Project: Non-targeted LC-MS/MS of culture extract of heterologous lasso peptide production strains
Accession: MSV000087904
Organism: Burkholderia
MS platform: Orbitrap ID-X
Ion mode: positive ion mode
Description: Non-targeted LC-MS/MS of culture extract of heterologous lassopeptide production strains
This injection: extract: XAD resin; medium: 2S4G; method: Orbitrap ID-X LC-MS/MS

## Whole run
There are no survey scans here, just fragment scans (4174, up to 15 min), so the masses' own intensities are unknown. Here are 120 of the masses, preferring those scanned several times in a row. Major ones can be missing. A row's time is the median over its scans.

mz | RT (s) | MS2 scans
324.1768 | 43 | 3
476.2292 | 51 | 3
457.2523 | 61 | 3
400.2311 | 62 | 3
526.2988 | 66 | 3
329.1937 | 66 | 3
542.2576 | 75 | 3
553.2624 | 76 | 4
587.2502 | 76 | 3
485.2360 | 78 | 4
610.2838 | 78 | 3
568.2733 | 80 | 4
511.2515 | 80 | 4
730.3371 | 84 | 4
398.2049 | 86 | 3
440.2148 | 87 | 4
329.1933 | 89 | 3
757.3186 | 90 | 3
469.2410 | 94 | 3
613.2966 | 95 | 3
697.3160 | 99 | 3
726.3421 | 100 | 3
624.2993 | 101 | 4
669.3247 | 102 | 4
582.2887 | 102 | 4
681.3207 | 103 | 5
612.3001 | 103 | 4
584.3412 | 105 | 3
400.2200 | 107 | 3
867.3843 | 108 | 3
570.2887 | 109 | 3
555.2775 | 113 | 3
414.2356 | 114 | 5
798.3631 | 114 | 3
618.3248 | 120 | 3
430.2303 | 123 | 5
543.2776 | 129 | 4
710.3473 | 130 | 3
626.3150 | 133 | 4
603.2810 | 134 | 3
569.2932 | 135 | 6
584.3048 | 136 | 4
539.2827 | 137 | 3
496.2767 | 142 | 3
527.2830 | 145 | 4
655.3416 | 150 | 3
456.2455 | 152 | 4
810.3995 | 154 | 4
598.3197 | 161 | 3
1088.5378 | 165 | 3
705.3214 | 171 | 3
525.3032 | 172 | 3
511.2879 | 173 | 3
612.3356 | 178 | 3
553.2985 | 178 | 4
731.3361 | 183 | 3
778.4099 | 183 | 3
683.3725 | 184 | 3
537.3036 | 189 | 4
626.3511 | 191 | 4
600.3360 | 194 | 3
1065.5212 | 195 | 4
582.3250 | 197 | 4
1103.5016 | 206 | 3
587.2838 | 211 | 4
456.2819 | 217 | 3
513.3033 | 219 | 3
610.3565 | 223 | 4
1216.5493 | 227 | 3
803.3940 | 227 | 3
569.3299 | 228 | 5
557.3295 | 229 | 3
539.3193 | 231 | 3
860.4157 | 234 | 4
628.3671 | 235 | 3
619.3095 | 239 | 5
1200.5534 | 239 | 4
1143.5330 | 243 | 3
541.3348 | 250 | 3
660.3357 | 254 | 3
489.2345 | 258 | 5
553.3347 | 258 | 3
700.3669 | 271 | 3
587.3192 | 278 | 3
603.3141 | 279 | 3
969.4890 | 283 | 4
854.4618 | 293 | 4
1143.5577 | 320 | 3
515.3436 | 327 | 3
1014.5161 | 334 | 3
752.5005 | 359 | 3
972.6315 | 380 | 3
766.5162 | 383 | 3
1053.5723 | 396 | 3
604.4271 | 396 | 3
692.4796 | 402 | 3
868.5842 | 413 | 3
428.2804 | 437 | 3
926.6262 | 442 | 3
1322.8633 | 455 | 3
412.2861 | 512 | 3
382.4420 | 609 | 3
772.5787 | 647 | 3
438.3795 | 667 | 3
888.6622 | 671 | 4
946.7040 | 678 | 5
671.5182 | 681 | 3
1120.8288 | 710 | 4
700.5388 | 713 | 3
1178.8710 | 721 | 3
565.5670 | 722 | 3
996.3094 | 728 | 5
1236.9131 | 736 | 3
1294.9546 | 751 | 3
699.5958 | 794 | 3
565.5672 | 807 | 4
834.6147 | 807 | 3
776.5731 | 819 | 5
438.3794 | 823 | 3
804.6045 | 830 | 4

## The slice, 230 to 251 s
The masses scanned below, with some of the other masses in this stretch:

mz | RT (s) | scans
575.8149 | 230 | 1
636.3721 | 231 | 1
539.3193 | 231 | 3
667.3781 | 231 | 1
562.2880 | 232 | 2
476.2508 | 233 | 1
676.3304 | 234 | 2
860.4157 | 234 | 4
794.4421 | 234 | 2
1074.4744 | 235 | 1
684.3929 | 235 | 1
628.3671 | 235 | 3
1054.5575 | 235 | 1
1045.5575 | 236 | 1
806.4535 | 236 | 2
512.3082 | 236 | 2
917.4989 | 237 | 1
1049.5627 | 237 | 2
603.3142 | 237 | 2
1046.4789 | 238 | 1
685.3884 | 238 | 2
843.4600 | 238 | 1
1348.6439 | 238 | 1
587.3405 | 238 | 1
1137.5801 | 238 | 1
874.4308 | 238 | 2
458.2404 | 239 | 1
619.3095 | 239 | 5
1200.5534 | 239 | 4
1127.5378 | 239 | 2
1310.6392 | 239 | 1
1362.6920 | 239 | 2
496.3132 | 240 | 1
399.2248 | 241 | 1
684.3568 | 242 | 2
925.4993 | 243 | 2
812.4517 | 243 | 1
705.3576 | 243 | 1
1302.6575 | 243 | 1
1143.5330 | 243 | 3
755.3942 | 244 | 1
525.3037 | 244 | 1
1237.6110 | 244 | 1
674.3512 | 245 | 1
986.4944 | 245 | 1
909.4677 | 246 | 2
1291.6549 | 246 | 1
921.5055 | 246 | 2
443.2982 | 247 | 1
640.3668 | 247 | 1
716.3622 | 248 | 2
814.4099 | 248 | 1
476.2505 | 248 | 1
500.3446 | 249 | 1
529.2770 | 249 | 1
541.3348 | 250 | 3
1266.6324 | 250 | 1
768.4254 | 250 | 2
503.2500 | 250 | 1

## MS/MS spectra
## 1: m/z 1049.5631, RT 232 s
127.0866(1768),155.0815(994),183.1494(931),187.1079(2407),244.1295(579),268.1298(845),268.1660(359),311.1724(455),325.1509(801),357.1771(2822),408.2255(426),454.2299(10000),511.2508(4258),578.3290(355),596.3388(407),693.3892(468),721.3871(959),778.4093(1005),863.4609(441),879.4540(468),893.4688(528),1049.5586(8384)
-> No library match. Formula: undetermined.

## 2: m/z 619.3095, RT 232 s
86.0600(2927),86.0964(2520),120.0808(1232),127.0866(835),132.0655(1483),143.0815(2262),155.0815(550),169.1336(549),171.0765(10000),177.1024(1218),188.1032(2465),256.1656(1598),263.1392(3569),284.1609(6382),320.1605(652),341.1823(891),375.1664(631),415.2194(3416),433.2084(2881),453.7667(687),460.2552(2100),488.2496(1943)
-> C29H43N6O9+; most likely C29H42N6O9 as [M+H]+. No structure assigned.
Fragment ions:
488.2496: C24H34N5O6+ loss of C5H9NO3
433.2084: C21H29N4O6+ loss of C8H14N2O3
415.2194: C18H31N4O7+
320.1605: C16H22N3O4+
284.1609: C13H22N3O4+
263.1392: C14H19N2O3+
256.1656: C12H22N3O3+
188.1032: C7H14N3O3+
177.1024: C10H13N2O+
171.0765: C7H11N2O3+
169.1336: C9H17N2O+
143.0815: C6H11N2O2+
132.0655: C5H10NO3+
120.0808: C8H10N+
86.0964: C5H12N+
86.0600: C4H8NO+
Structure candidates for C29H42N6O9 [M+H]+, most likely first:
CC(C)CC(NC(=O)CNC(=O)C1CC(O)CN1C(=O)C(Cc1ccccc1)NC(=O)CN)C(=O)N1CC(O)CC1C(=O)O (in silico): 12%
CCC(C)C(NC(=O)CNC(=O)C1CC(O)CN1C(=O)C(Cc1ccccc1)NC(=O)CN)C(=O)N1CC(O)CC1C(=O)O (in silico): 3%
not listed: 85%

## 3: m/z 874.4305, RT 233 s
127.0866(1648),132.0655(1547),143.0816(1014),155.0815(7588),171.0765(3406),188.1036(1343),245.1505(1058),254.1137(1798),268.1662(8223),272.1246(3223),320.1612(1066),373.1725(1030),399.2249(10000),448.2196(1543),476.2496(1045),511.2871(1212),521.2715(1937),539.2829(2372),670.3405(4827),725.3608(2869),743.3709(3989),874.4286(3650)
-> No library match. Formula: undetermined. Fragments with one fitting formula: 171.0765 C7H11N2O3+, 143.0816 C6H11N2O2+, 132.0655 C5H10NO3+.

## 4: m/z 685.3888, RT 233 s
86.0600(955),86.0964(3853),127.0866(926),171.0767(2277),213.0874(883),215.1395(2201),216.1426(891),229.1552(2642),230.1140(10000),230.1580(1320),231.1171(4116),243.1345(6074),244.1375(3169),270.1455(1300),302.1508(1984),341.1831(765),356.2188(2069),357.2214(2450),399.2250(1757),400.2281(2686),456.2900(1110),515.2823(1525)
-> C30H53N8O10+; most likely C30H52N8O10 as [M+H]+. No structure assigned. This scan alone may not settle the call.
Fragment ions:
515.2823: C22H39N6O8+ loss of C8H14N2O2
399.2250: C18H31N4O6+
302.1508: C16H20N3O3+
229.1552: C11H21N2O3+
215.1395: C10H19N2O3+
213.0874: C9H13N2O4+
171.0767: C7H11N2O3+
86.0964: C5H12N+
86.0600: C4H8NO+

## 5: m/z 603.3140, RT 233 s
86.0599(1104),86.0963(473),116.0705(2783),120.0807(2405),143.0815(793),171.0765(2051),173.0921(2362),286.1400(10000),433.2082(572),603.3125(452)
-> C29H43N6O8+; most likely C29H42N6O8 as [M+H]+. No structure assigned.
Fragment ions:
603.3125: C29H43N6O8+ (precursor)
433.2082: C21H29N4O6+ loss of C8H14N2O2
286.1400: C12H20N3O5+
173.0921: C7H13N2O3+
171.0765: C7H11N2O3+
143.0815: C6H11N2O2+
120.0807: C8H10N+
116.0705: C5H10NO2+
86.0963: C5H12N+
86.0599: C4H8NO+

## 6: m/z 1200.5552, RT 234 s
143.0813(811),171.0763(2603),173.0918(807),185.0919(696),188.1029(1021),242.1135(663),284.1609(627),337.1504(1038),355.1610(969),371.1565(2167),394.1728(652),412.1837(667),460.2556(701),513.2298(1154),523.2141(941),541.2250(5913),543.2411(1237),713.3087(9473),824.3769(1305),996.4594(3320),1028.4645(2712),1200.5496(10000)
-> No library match. Formula: undetermined. Fragments with one fitting formula: 173.0918 C7H13N2O3+, 171.0763 C7H11N2O3+, 143.0813 C6H11N2O2+.

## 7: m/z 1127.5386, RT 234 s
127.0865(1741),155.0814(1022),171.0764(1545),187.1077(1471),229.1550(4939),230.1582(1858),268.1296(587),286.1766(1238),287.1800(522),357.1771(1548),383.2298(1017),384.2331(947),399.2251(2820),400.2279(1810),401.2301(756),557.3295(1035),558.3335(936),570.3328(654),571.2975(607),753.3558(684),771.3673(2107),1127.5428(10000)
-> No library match. Formula: undetermined. Fragments with one fitting formula: 171.0764 C7H11N2O3+.

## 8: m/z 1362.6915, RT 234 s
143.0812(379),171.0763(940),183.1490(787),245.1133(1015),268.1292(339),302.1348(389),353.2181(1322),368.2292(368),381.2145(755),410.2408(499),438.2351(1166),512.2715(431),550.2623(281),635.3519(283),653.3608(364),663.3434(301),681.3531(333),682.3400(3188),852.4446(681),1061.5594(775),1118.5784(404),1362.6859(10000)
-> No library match. Formula: undetermined. Fragments with one fitting formula: 171.0763 C7H11N2O3+, 143.0812 C6H11N2O2+.

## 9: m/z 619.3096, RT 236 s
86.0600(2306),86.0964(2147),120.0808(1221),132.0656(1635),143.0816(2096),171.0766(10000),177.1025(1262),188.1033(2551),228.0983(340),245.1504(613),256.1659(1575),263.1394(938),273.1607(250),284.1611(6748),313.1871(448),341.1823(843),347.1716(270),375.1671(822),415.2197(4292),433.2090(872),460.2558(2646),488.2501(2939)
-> C29H43N6O9+; most likely C29H42N6O9 as [M+H]+. No structure assigned. Class: Carboxylic acids and derivatives.
Fragment ions:
488.2501: C24H34N5O6+ loss of C5H9NO3
433.2090: C21H29N4O6+ loss of C8H14N2O3
415.2197: C18H31N4O7+
375.1671: C18H23N4O5+
284.1611: C13H22N3O4+
263.1394: C14H19N2O3+
256.1659: C12H22N3O3+
188.1033: C7H14N3O3+
177.1025: C10H13N2O+
171.0766: C7H11N2O3+
143.0816: C6H11N2O2+
132.0656: C5H10NO3+
120.0808: C8H10N+
86.0964: C5H12N+
86.0600: C4H8NO+
Structure candidates for C29H42N6O9 [M+H]+, most likely first:
CC(C)CC(NC(=O)CNC(=O)C1CC(O)CN1C(=O)C(Cc1ccccc1)NC(=O)CN)C(=O)N1CC(O)CC1C(=O)O (in silico): 12%
CCC(C)C(NC(=O)CNC(=O)C1CC(O)CN1C(=O)C(Cc1ccccc1)NC(=O)CN)C(=O)N1CC(O)CC1C(=O)O (in silico): 3%
not listed: 85%

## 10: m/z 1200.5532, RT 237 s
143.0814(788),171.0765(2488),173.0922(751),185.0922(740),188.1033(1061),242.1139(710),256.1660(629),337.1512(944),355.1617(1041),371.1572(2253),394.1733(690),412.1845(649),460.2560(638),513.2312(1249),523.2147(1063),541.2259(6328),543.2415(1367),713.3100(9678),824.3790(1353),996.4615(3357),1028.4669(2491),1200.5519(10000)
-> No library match. Formula: undetermined. Fragments with one fitting formula: 173.0922 C7H13N2O3+, 171.0765 C7H11N2O3+, 143.0814 C6H11N2O2+.

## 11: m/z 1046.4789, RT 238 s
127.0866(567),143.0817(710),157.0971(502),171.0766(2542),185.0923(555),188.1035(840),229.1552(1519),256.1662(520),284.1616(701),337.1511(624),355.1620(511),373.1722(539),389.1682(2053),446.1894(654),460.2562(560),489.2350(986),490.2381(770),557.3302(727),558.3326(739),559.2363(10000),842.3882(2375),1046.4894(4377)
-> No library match. Formula: undetermined. Fragments with one fitting formula: 171.0766 C7H11N2O3+, 157.0971 C7H13N2O2+, 143.0817 C6H11N2O2+.

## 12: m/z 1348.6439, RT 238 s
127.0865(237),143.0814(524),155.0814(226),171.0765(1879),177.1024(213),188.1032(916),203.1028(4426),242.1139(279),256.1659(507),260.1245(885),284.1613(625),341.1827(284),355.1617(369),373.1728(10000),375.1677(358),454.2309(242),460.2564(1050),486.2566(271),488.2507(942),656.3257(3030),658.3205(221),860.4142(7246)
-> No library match. Formula: undetermined. Fragments with one fitting formula: 171.0765 C7H11N2O3+, 143.0814 C6H11N2O2+.

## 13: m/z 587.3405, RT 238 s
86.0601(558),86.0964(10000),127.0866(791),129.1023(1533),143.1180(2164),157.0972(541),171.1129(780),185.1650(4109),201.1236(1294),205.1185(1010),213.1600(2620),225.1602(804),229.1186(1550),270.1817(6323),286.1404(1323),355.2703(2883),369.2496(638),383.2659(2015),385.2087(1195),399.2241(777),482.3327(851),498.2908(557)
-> Best ion formula, uncertain: C26H47N6O9+.
Fragment ions:
498.2908: C23H40N5O7+ loss of C3H7NO2
482.3327: C24H44N5O5+ loss of C2H3NO4
399.2241: C18H31N4O6+ loss of C8H16N2O3
385.2087: C17H29N4O6+
355.2703: C18H35N4O3+
286.1404: C12H20N3O5+
270.1817: C13H24N3O3+
229.1186: C10H17N2O4+
225.1602: C12H21N2O2+
213.1600: C11H21N2O2+
205.1185: C8H17N2O4+
201.1236: C9H17N2O3+
185.1650: C10H21N2O+
171.1129: C8H15N2O2+
157.0972: C7H13N2O2+
143.1180: C7H15N2O+
129.1023: C6H13N2O+
86.0964: C5H12N+
86.0601: C4H8NO+
Structure candidates for C26H46N6O9 [M+H]+, most likely first:
CCC(C)C(NC(=O)C(N)CC(C)C)C(=O)NC(C)C(=O)NC(CCC(=O)O)C(=O)NC(C)C(=O)NC(C)C(=O)O: 5%
CCC(C)C(NC(=O)C(NC(=O)CN)C(C)C)C(=O)NC(C)C(=O)NC(C(=O)NC(CCC(=O)O)C(=O)O)C(C)C (in silico): 4%
CCCC(NC(=O)CNC(=O)C(N)C(C)CC)C(=O)NC(CC(C)C)C(=O)NC(CCC(=O)O)C(=O)NCC(=O)O (in silico): 3%
not listed: 88%

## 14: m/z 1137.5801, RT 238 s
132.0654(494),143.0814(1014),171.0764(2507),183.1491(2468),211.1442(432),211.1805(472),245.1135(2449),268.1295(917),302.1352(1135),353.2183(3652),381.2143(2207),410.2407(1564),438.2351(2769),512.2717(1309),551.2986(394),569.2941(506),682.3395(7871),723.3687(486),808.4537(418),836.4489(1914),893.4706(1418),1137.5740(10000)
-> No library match. Formula: undetermined. Fragments with one fitting formula: 171.0764 C7H11N2O3+, 143.0814 C6H11N2O2+, 132.0654 C5H10NO3+.

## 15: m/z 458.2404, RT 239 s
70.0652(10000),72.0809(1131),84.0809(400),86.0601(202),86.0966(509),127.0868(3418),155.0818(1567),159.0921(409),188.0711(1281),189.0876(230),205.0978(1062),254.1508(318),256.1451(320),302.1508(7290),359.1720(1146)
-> C23H32N5O5+; most likely C23H31N5O5 as [M+H]+. No structure assigned.
Fragment ions:
359.1720: C18H23N4O4+ loss of C5H9NO
302.1508: C16H20N3O3+ loss of C7H12N2O2
205.0978: C11H13N2O2+
188.0711: C11H10NO2+
159.0921: C10H11N2+
86.0966: C5H12N+
84.0809: C5H10N+
72.0809: C4H10N+
70.0652: C4H8N+
Structure candidates for C23H31N5O5 [M+H]+, most likely first:
CC(C)C(N)C(=O)NCC(=O)N1CCCC1C(=O)NC(Cc1c[nH]c2ccccc12)C(=O)O (in silico): 20%
not listed: 80%

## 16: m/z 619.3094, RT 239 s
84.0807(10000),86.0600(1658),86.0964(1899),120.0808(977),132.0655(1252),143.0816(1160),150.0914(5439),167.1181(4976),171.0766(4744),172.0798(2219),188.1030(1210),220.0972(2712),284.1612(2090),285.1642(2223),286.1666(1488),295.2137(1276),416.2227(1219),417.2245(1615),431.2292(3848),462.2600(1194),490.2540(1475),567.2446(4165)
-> Best ion formula, uncertain: C29H43N6O9+.
Fragment ions:
490.2540: C25H36N3O7+ loss of C4H7N3O2
462.2600: C24H36N3O6+ loss of C5H7N3O3
295.2137: C15H27N4O2+
286.1666: C15H20N5O+
285.1642: C22H21+
284.1612: C13H22N3O4+
220.0972: C12H14NO3+
188.1030: C7H14N3O3+
171.0766: C7H11N2O3+
167.1181: C9H15N2O+
150.0914: C9H12NO+
143.0816: C6H11N2O2+
132.0655: C5H10NO3+
120.0808: C8H10N+
86.0964: C5H12N+
86.0600: C4H8NO+
84.0807: C5H10N+

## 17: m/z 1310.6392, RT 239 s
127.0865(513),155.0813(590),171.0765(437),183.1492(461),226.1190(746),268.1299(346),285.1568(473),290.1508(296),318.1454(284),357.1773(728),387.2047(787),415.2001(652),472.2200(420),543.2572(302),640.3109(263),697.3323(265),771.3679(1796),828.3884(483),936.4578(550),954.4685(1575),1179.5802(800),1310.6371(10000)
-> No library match. Formula: undetermined. Fragments with one fitting formula: 171.0765 C7H11N2O3+.

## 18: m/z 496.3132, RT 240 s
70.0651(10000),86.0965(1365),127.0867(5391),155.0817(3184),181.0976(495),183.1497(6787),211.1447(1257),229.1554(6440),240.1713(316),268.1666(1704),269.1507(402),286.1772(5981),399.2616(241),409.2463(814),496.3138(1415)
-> C24H42N5O6+; most likely C24H41N5O6 as [M+H]+. No structure assigned.
Fragment ions:
496.3138: C24H42N5O6+ (precursor)
286.1772: C13H24N3O4+
269.1507: C13H21N2O4+
268.1666: C13H22N3O3+
229.1554: C11H21N2O3+
211.1447: C11H19N2O2+
183.1497: C10H19N2O+
181.0976: C9H13N2O2+
86.0965: C5H12N+
70.0651: C4H8N+

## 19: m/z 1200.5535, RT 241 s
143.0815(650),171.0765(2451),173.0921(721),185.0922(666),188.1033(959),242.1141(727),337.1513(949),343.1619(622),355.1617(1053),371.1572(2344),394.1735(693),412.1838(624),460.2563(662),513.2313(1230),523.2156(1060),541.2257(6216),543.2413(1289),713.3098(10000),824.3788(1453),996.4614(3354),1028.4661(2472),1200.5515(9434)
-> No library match. Formula: undetermined. Fragments with one fitting formula: 173.0921 C7H13N2O3+, 171.0765 C7H11N2O3+, 143.0815 C6H11N2O2+.

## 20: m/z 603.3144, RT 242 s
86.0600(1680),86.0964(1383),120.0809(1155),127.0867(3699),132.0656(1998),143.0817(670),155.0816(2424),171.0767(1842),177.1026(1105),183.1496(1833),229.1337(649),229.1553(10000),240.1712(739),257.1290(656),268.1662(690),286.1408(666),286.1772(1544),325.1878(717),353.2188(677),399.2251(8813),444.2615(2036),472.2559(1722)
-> C29H43N6O8+; most likely C29H42N6O8 as [M+H]+. No structure assigned.
Fragment ions:
472.2559: C24H34N5O5+ loss of C5H9NO3
444.2615: C23H34N5O4+ loss of C6H9NO4
399.2251: C18H31N4O6+
353.2188: C17H29N4O4+
325.1878: C15H25N4O4+
286.1772: C13H24N3O4+
286.1408: C12H20N3O5+
268.1662: C13H22N3O3+
257.1290: C15H17N2O2+
240.1712: C12H22N3O2+
229.1553: C11H21N2O3+
229.1337: C14H17N2O+
183.1496: C10H19N2O+
177.1026: C10H13N2O+
171.0767: C7H11N2O3+
143.0817: C6H11N2O2+
132.0656: C5H10NO3+
120.0809: C8H10N+
86.0964: C5H12N+
86.0600: C4H8NO+

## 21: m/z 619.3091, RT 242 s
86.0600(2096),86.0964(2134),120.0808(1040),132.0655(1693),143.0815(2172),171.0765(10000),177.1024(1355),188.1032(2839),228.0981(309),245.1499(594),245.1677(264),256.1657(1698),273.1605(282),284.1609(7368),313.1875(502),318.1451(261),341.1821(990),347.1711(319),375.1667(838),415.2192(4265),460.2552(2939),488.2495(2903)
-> C29H43N6O9+; most likely C29H42N6O9 as [M+H]+. No structure assigned.
Fragment ions:
488.2495: C24H34N5O6+ loss of C5H9NO3
415.2192: C18H31N4O7+
313.1875: C14H25N4O4+
284.1609: C13H22N3O4+
256.1657: C12H22N3O3+
245.1499: C11H21N2O4+
188.1032: C7H14N3O3+
177.1024: C10H13N2O+
171.0765: C7H11N2O3+
143.0815: C6H11N2O2+
132.0655: C5H10NO3+
120.0808: C8H10N+
86.0964: C5H12N+
86.0600: C4H8NO+
Structure candidates for C29H42N6O9 [M+H]+, most likely first:
CC(C)CC(NC(=O)CNC(=O)C1CC(O)CN1C(=O)C(Cc1ccccc1)NC(=O)CN)C(=O)N1CC(O)CC1C(=O)O (in silico): 12%
CCC(C)C(NC(=O)CNC(=O)C1CC(O)CN1C(=O)C(Cc1ccccc1)NC(=O)CN)C(=O)N1CC(O)CC1C(=O)O (in silico): 3%
not listed: 85%

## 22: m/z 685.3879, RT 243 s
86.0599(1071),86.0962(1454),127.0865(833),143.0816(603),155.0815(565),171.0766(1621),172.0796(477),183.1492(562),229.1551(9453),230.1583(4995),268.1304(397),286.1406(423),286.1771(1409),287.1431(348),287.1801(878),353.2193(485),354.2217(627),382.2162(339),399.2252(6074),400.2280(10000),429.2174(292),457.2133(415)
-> C30H53N8O10+; most likely C30H52N8O10 as [M+H]+. No structure assigned. This scan alone may not settle the call.
Fragment ions:
399.2252: C18H31N4O6+
287.1801: C22H23+
229.1551: C11H21N2O3+
183.1492: C10H19N2O+
171.0766: C7H11N2O3+
143.0816: C6H11N2O2+
86.0962: C5H12N+
86.0599: C4H8NO+

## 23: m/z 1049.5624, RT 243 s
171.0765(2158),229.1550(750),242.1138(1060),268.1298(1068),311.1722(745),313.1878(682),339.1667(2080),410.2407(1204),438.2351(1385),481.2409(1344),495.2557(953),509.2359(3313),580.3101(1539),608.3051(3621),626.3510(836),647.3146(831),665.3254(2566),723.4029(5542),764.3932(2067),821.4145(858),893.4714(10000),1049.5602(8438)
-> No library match. Formula: undetermined. Fragments with one fitting formula: 171.0765 C7H11N2O3+.

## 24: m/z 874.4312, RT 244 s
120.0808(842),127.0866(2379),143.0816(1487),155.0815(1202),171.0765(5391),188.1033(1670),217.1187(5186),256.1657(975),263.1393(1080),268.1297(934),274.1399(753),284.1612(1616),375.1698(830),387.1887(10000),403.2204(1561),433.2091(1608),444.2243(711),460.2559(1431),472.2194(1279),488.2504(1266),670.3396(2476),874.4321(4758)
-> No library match. Formula: undetermined. Fragments with one fitting formula: 171.0765 C7H11N2O3+, 143.0816 C6H11N2O2+, 120.0808 C8H10N+.

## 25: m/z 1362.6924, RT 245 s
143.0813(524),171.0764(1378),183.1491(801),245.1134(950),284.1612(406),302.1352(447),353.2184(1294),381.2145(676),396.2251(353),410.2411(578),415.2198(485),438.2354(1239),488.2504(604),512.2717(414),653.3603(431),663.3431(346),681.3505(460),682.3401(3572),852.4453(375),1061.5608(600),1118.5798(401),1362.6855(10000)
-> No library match. Formula: undetermined. Fragments with one fitting formula: 171.0764 C7H11N2O3+, 143.0813 C6H11N2O2+.

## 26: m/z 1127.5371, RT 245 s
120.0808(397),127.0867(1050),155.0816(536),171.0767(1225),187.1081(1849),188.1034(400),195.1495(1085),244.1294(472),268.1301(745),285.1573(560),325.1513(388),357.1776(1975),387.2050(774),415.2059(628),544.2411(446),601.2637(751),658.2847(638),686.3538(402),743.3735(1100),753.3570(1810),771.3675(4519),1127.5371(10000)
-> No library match. Formula: undetermined. Fragments with one fitting formula: 171.0767 C7H11N2O3+, 120.0808 C8H10N+.

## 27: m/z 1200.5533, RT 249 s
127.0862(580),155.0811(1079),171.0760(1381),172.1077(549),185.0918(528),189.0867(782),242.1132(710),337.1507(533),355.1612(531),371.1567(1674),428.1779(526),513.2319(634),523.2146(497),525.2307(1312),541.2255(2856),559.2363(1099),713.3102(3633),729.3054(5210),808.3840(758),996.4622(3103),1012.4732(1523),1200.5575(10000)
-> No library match. Formula: undetermined. Fragments with one fitting formula: 172.1077 C7H14N3O2+, 171.0760 C7H11N2O3+.

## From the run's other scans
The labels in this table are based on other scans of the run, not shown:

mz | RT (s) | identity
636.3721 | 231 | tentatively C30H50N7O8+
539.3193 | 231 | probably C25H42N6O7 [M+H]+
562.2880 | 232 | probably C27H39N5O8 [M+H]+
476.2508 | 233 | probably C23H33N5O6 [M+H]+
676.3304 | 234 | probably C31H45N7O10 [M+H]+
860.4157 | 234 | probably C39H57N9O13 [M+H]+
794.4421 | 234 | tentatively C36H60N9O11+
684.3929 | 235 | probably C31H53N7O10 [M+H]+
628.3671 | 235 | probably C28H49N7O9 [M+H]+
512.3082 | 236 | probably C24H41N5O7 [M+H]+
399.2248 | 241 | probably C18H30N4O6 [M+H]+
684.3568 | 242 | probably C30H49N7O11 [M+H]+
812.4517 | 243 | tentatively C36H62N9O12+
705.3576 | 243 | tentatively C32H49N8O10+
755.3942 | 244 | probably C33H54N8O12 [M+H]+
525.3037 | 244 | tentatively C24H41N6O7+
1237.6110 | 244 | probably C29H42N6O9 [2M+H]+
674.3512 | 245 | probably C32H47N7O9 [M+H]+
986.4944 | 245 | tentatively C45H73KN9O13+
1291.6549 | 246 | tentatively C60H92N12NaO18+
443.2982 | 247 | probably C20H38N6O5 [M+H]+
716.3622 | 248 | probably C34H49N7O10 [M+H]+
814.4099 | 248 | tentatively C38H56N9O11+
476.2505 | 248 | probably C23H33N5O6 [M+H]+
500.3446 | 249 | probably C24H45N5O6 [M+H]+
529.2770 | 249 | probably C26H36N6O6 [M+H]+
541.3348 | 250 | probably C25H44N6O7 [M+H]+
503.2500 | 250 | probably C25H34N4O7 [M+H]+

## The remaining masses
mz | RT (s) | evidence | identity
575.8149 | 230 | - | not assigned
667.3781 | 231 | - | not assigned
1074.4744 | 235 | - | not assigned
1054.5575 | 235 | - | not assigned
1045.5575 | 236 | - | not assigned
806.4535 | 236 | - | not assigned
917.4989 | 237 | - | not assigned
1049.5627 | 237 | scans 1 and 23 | not assigned
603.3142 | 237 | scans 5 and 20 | probably C29H42N6O8 [M+H]+
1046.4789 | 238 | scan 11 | not assigned
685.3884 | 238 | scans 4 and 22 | probably C30H52N8O10 [M+H]+
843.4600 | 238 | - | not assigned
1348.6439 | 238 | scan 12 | not assigned
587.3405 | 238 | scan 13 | tentatively C26H47N6O9+
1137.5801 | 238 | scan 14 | not assigned
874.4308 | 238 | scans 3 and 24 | not assigned
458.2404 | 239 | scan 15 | probably C23H31N5O5 [M+H]+
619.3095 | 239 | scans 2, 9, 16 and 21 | probably C29H42N6O9 [M+H]+
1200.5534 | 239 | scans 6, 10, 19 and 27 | not assigned
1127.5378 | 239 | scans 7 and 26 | not assigned
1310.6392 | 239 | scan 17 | not assigned
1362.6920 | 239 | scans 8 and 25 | not assigned
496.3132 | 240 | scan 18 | probably C24H41N5O6 [M+H]+
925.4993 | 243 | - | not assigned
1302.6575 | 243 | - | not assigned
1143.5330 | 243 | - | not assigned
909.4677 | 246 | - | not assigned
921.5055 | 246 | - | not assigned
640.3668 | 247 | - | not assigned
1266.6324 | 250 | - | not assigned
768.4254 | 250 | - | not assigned